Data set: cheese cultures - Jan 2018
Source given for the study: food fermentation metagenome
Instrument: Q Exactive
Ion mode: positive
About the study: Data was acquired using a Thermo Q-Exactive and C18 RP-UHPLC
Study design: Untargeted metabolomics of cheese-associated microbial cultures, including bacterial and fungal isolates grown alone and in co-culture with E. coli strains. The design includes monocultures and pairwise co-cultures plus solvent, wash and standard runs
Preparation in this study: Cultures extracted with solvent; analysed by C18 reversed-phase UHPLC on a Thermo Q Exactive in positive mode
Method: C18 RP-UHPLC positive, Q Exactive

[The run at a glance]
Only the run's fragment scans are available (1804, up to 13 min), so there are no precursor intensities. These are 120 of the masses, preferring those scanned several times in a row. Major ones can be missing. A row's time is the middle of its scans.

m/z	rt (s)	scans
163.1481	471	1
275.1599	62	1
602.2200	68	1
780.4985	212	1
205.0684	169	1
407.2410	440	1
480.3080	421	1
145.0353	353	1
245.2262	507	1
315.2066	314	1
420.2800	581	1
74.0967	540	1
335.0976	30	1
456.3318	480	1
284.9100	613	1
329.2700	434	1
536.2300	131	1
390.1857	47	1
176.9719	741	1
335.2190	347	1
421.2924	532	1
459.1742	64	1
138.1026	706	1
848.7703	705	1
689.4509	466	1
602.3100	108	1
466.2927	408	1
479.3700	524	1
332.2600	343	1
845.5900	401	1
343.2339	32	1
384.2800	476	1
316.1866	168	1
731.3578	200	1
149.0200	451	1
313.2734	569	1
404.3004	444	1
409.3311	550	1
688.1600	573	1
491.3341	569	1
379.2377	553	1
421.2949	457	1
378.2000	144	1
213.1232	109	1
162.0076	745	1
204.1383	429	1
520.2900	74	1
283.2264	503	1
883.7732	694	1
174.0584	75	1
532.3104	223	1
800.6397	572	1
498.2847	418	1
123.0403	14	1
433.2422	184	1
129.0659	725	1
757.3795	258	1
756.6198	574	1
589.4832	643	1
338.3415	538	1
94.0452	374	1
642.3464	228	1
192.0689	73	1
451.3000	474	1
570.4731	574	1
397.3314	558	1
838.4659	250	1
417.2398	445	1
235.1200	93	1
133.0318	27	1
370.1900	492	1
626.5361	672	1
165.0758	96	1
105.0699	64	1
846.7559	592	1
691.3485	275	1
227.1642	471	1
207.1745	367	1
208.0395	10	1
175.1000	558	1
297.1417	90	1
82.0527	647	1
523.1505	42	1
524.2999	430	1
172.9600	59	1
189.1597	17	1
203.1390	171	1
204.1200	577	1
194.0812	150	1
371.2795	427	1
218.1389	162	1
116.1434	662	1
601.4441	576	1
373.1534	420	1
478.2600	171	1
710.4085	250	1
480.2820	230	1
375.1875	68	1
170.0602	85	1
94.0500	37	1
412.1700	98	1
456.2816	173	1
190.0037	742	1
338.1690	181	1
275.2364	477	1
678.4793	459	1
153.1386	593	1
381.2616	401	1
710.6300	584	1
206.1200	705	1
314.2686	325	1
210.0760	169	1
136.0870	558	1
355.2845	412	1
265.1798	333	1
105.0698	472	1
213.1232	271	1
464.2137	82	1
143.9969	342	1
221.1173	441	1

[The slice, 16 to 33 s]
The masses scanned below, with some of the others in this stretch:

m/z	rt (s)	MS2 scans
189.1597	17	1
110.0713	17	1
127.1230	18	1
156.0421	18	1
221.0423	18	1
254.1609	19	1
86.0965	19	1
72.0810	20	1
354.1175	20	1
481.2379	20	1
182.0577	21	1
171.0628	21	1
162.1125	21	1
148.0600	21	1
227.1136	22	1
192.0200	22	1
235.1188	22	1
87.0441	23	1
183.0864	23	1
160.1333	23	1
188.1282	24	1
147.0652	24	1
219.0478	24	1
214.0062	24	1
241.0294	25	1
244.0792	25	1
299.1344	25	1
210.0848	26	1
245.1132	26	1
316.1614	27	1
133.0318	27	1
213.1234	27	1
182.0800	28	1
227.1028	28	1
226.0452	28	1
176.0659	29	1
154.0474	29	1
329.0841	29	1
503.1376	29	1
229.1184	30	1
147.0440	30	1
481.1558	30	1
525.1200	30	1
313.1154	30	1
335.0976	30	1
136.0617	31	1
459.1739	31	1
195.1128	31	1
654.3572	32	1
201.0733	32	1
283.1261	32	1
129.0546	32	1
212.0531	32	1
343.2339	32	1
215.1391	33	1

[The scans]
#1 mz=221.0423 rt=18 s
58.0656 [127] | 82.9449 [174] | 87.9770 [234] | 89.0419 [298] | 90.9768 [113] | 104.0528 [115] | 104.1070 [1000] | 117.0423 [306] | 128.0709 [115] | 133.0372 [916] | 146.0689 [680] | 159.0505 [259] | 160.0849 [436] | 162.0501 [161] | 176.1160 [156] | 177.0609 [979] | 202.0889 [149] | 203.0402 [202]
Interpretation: By mass alone: 58.0656 C3H8N+.

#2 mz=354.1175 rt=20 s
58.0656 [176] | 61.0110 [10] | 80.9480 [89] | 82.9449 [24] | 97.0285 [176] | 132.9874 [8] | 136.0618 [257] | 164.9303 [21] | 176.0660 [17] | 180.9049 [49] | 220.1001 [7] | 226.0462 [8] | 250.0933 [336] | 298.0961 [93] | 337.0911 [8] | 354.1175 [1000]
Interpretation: By mass alone: 136.0618 C5H6N5+, 97.0285 C5H5O2+, 58.0656 C3H8N+. Commonly read as 136.0618 (protonated adenine), though other structures fit.

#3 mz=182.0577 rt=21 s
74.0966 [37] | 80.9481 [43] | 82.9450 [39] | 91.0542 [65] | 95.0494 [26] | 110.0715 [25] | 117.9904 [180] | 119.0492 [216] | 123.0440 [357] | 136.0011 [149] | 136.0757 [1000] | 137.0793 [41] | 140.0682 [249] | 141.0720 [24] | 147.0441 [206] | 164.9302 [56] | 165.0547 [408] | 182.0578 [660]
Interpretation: By mass alone: 123.0440 C7H7O2+, 91.0542 C7H7+.

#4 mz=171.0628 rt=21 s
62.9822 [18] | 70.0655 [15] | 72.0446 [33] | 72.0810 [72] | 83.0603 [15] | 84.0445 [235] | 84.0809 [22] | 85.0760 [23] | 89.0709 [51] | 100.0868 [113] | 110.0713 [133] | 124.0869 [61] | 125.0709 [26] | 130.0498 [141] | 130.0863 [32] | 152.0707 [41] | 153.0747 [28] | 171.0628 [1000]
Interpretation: Tentative composition C6H12NaO4+. This spectrum alone may not be enough to confirm it.

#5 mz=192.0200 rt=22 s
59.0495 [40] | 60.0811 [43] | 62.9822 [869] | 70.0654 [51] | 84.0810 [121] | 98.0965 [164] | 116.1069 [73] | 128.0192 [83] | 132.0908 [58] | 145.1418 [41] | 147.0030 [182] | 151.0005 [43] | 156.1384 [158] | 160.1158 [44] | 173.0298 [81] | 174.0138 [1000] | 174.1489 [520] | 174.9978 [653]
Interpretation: No confident match or formula.

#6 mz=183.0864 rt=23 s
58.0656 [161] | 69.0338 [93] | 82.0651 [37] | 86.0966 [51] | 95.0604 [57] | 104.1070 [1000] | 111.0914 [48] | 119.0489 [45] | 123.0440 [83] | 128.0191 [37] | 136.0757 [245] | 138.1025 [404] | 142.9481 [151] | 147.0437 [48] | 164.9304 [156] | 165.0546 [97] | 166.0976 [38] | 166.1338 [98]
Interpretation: Ion formula C6H15O6+; adduct and structure open. This scan alone may not settle the call. Much of the strong signal is not assigned to this ion.

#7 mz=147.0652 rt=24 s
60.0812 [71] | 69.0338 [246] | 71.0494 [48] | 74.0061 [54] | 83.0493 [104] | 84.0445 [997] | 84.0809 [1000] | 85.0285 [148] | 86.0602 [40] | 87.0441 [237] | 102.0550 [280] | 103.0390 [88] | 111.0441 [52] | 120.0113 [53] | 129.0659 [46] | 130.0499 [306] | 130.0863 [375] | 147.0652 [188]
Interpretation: Losses from the precursor: C2H4O2 to 87.0441, CH2O2 + H2O to 83.0493. By mass alone: 103.0390 C4H7O3+, 102.0550 C4H8NO2+, 87.0441 C4H7O2+, 85.0285 C4H5O2+, 84.0809 C5H10N+, 84.0445 C4H6NO+, 83.0493 C5H7O+, 69.0338 C4H5O+. Commonly read as 84.0809 (lysine or pipecolate immonium), 84.0445 (glutamate or glutamine fragment), though other structures fit.

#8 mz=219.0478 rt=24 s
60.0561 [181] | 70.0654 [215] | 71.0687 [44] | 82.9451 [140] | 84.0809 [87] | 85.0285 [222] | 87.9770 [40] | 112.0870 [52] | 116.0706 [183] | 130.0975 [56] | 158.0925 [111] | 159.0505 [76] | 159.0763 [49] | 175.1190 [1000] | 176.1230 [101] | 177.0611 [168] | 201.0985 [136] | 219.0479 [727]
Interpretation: No annotation.

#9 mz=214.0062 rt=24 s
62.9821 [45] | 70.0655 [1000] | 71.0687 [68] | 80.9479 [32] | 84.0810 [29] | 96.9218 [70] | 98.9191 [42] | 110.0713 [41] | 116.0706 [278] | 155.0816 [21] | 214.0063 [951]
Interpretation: Not annotated.

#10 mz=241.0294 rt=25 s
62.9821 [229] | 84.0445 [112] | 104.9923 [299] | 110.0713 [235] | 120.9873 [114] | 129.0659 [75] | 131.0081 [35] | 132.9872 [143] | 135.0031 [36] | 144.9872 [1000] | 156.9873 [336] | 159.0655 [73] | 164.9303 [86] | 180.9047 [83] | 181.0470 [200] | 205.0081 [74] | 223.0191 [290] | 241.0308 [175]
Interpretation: Losses from the precursor: H2O to 223.0191. By mass alone: 84.0445 C4H6NO+.

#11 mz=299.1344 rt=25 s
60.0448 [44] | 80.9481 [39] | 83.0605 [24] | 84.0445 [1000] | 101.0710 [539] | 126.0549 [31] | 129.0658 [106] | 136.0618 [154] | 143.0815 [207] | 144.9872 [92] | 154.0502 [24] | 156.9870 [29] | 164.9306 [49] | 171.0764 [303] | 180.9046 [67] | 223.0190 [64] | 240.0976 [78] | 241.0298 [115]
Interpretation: Ion C12H19N4O5+, likely [M+H]+ of C12H18N4O5; structure open. Likely class: Carboxylic acids and derivatives.
Possible structures for C12H18N4O5 [M+H]+ (probability): CC(=O)NC(CCC(N)=O)C(=O)NC1CCC(=O)NC1=O (in silico): 0.16; CC(=O)NC(CCC(N)=O)C(=O)NC(=O)C1CCC(=O)N1 (in silico): 0.03; something else: 0.81
Assigned peaks: 240.0976 C10H14N3O4+ (C2H5NO lost); 171.0764 C7H11N2O3+; 144.9872 C3HN2O5+; 143.0815 C6H11N2O2+; 129.0658 C5H9N2O2+; 101.0710 C4H9N2O+; 84.0445 C4H6NO+; 60.0448 C2H6NO+

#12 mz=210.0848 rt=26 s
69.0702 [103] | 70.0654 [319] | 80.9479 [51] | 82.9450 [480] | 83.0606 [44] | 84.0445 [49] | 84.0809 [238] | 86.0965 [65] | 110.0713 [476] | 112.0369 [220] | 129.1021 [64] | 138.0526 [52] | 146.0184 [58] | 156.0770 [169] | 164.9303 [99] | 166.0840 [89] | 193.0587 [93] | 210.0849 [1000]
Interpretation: Tentative composition C7H13N3NaO3+. Another ion of the same compound would help confirm this.
Assigned peaks: 210.0849 C7H13N3NaO3+ precursor; 193.0587 C7H10N2NaO3+ (NH3 lost); 156.0770 C6H10N3O2+ (CH3NaO lost); 138.0526 C5H9NNaO2+ (C2H4N2O lost); 129.1021 C6H13N2O+ (CNNaO2 lost); 112.0369 C3H7NNaO2+ (C4H6N2O lost); 110.0713 C5H8N3+; 86.0965 C5H12N+; 84.0809 C5H10N+; 84.0445 C4H6NO+; 83.0606 C4H7N2+; 70.0654 C4H8N+; 69.0702 C5H9+

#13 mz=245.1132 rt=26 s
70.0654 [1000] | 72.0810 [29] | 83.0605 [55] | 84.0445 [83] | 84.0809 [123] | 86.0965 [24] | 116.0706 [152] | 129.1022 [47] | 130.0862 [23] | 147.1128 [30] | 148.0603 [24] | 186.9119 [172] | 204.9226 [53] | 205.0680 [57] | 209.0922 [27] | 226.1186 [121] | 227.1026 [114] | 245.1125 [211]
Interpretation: Tentatively Prolylglutamic acid, O=C(O)CCC(NC(=O)C1CCCN1)C(=O)O or a related isomer (C10H16N2O5, [M+H]+). Likely class: Carboxylic acids and derivatives.
Assigned peaks: 245.1125 C10H17N2O5+ precursor; 227.1026 C10H15N2O4+ (H2O lost); 129.1022 C6H13N2O+; 116.0706 C5H10NO2+; 84.0809 C5H10N+; 84.0445 C4H6NO+; 83.0605 C4H7N2+; 70.0654 C4H8N+

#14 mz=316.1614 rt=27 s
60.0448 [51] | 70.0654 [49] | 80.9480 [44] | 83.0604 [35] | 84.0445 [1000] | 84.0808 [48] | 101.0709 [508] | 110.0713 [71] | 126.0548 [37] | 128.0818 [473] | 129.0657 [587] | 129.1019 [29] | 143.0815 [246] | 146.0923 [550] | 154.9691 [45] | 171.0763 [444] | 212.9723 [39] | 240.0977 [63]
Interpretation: Tentatively N2-Acetyl-glutaminyl-glutamamide, CC(=O)NC(CCC(N)=O)C(=O)NC(CCC(N)=O)C(N)=O or a related isomer (C12H21N5O5, [M+H]+).
Assigned peaks: 240.0977 C10H14N3O4+ (C2H8N2O lost); 171.0763 C7H11N2O3+; 146.0923 C5H12N3O2+; 143.0815 C6H11N2O2+; 129.0657 C5H9N2O2+; 128.0818 C5H10N3O+; 110.0713 C5H8N3+; 101.0709 C4H9N2O+; 84.0808 C5H10N+; 84.0445 C4H6NO+; 70.0654 C4H8N+; 60.0448 C2H6NO+

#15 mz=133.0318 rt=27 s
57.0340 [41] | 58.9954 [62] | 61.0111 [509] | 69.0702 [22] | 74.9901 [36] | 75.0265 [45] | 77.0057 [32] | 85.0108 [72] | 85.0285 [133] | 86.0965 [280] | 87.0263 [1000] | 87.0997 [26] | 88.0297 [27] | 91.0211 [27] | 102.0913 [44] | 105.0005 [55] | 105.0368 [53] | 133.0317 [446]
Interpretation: Losses from the precursor: CH2O2 to 87.0263, CH4S to 85.0285. By mass alone: 85.0285 C4H5O2+.

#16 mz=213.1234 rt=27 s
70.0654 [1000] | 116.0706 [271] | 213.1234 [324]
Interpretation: Tentatively Pro-Pro, O=C(O)C1CCCN1C(=O)C1CCCN1 or a related isomer (C10H16N2O3, [M+H]+). Likely class: Carboxylic acids and derivatives.
Possible structures for C10H16N2O3 [M+H]+ (probability): Pro-Pro, O=C(O)C1CCCN1C(=O)C1CCCN1: 0.48; something else: 0.52
Assigned peaks: 213.1234 C10H17N2O3+ precursor; 116.0706 C5H10NO2+ (C5H7NO lost); 70.0654 C4H8N+

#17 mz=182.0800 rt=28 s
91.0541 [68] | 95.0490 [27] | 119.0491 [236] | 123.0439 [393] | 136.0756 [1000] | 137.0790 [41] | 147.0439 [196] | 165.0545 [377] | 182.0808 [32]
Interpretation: [M+H]+ of C9H11NO3, probably Tyrosine, NC(Cc1ccc(O)cc1)C(=O)O. Likely class: Carboxylic acids and derivatives.
Possible structures for C9H11NO3 [M+H]+ (probability): Tyrosine, NC(Cc1ccc(O)cc1)C(=O)O: 0.74; something else: 0.26
Assigned peaks: 182.0808 C9H12NO3+ precursor; 165.0545 C9H9O3+ (NH3 lost); 147.0439 C9H7O2+ (H2O + NH3 lost); 136.0756 C8H10NO+ tyrosine immonium; 123.0439 C7H7O2+ (C2H5NO lost); 119.0491 C8H7O+ (CH5NO2 lost); 91.0541 C7H7+ benzyl/tropylium

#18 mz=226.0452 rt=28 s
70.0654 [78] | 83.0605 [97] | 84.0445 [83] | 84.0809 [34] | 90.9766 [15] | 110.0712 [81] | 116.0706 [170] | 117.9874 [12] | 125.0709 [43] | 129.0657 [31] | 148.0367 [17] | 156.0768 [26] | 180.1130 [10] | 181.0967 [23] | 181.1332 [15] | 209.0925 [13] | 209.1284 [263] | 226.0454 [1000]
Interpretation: By mass alone: 129.0657 C5H9N2O2+, 84.0445 C4H6NO+, 83.0605 C4H7N2+. Commonly read as 84.0445 (glutamate or glutamine fragment), though other structures fit.

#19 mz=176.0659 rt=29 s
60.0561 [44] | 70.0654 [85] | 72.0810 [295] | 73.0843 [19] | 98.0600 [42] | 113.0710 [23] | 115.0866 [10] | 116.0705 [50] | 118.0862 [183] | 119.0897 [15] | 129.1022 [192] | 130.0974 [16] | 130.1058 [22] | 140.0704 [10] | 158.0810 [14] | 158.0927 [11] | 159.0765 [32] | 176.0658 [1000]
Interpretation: By mass alone: 113.0710 C5H9N2O+, 98.0600 C5H8NO+.

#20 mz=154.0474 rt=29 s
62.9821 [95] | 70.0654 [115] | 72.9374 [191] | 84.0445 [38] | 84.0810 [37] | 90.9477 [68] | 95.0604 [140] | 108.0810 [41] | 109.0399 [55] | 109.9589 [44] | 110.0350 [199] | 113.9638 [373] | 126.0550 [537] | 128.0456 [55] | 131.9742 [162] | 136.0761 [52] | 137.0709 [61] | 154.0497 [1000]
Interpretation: Ion C7H8NO3+, likely [M+H]+ of C7H7NO3; structure open.

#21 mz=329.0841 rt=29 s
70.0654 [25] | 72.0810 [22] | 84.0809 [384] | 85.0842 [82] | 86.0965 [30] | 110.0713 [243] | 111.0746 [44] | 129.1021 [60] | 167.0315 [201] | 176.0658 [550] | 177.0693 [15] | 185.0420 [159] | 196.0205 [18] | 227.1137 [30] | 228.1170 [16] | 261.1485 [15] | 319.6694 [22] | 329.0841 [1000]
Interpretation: Losses from the precursor: C6H10O5 to 167.0315. By mass alone: 110.0713 C5H8N3+, 86.0965 C5H12N+, 84.0809 C5H10N+. Commonly read as 110.0713 (histidine immonium), 84.0809 (lysine or pipecolate immonium), though other structures fit. Ranked ion formulas (unconfirmed): C10H13N6O7+, score 0.13.

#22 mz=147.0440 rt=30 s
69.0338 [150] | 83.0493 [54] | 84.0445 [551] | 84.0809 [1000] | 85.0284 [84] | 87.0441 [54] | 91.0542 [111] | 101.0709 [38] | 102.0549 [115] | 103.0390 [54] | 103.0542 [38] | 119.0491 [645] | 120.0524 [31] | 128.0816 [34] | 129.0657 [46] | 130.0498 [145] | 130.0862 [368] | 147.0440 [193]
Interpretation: Losses from the precursor: CO to 119.0491. By mass alone: 91.0542 C7H7+, 84.0809 C5H10N+, 84.0445 C4H6NO+, 83.0493 C5H7O+, 69.0338 C4H5O+. Commonly read as 84.0809 (lysine or pipecolate immonium), 84.0445 (glutamate or glutamine fragment), though other structures fit.

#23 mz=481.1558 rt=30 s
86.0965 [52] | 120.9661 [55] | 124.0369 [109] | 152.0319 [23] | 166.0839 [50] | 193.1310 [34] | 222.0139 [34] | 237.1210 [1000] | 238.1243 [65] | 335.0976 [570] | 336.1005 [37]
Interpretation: Losses from the precursor: C6H10O4 to 335.0976. By mass alone: 86.0965 C5H12N+. Ranked ion formulas (unconfirmed): C22H30N2O6PS+, score 0.22.

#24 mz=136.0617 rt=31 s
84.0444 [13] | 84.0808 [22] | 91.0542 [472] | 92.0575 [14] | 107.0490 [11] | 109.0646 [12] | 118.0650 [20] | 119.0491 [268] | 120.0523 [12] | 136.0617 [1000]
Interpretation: Ion formula C5H6N5+; adduct and structure open.

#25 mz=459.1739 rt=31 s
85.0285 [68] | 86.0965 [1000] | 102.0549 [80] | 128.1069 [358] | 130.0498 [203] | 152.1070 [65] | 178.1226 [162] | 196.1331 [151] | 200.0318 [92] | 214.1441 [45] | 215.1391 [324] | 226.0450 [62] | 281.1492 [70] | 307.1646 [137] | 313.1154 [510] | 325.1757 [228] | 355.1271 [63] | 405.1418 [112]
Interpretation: Losses from the precursor: 3 H2O to 405.1418, C6H10O4 to 313.1154. By mass alone: 152.1070 C9H14NO+, 130.0498 C5H8NO3+, 128.1069 C7H14NO+, 102.0549 C4H8NO2+, 86.0965 C5H12N+, 85.0285 C4H5O2+. Commonly read as 86.0965 (leucine or isoleucine immonium), though other structures fit. Ranked ion formulas (unconfirmed): C21H28N2NaO8+, score 0.41.

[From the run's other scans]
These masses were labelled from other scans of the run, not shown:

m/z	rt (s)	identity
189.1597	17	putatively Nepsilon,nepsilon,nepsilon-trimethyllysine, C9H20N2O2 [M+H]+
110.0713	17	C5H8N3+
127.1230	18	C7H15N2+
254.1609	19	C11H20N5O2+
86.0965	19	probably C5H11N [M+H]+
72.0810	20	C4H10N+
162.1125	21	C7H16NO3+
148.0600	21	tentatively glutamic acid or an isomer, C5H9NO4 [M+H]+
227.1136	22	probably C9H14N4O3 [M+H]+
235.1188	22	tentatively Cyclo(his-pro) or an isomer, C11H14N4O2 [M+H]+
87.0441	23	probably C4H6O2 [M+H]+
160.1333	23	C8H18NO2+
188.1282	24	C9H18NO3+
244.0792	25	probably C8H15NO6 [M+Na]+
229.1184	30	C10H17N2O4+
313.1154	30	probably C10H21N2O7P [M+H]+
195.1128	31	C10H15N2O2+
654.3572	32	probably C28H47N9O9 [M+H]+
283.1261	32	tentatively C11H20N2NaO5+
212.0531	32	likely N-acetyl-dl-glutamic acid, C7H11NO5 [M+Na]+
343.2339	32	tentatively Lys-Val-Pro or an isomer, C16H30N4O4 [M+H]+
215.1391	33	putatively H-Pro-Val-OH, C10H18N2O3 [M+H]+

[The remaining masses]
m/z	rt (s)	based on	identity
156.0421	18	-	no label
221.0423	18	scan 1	no label
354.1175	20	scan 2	no label
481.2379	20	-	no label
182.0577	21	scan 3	no label
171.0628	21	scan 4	tentatively C6H12NaO4+
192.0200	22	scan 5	no label
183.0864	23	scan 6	probably C6H15O6+ (the spectrum may be mixed)
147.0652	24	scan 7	no label
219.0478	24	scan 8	no label
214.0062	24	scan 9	no label
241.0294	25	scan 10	no label
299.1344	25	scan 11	probably C12H18N4O5 [M+H]+
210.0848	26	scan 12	tentatively C7H13N3NaO3+
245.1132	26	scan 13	tentatively Prolylglutamic acid or an isomer, C10H16N2O5 [M+H]+
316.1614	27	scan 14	tentatively N2-Acetyl-glutaminyl-glutamamide or an isomer, C12H21N5O5 [M+H]+
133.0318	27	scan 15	no label
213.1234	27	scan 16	tentatively Pro-Pro or an isomer, C10H16N2O3 [M+H]+
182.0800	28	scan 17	likely Tyrosine, C9H11NO3 [M+H]+
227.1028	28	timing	probably [M+H-H2O]+ of the molecule that gives 245.1132 (tentatively Prolylglutamic acid or an isomer)
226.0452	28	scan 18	no label
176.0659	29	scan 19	no label
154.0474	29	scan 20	probably C7H7NO3 [M+H]+
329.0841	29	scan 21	no label
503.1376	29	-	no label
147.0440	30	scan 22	no label
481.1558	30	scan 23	no label
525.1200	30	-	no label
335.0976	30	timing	probably [M+Na]+ of the molecule that gives 313.1154 (C10H21N2O7P)
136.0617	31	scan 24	probably C5H6N5+
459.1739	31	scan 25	no label
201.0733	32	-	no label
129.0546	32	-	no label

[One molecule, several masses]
- At 26 s, 2 masses probably come from one molecule, tentatively Prolylglutamic acid or an isomer (C10H16N2O5): 245.1132 [M+H]+ and 227.1028 [M+H-H2O]+.
- At 30 s, 2 masses probably come from one molecule, C10H21N2O7P: 313.1154 [M+H]+ and 335.0976 [M+Na]+.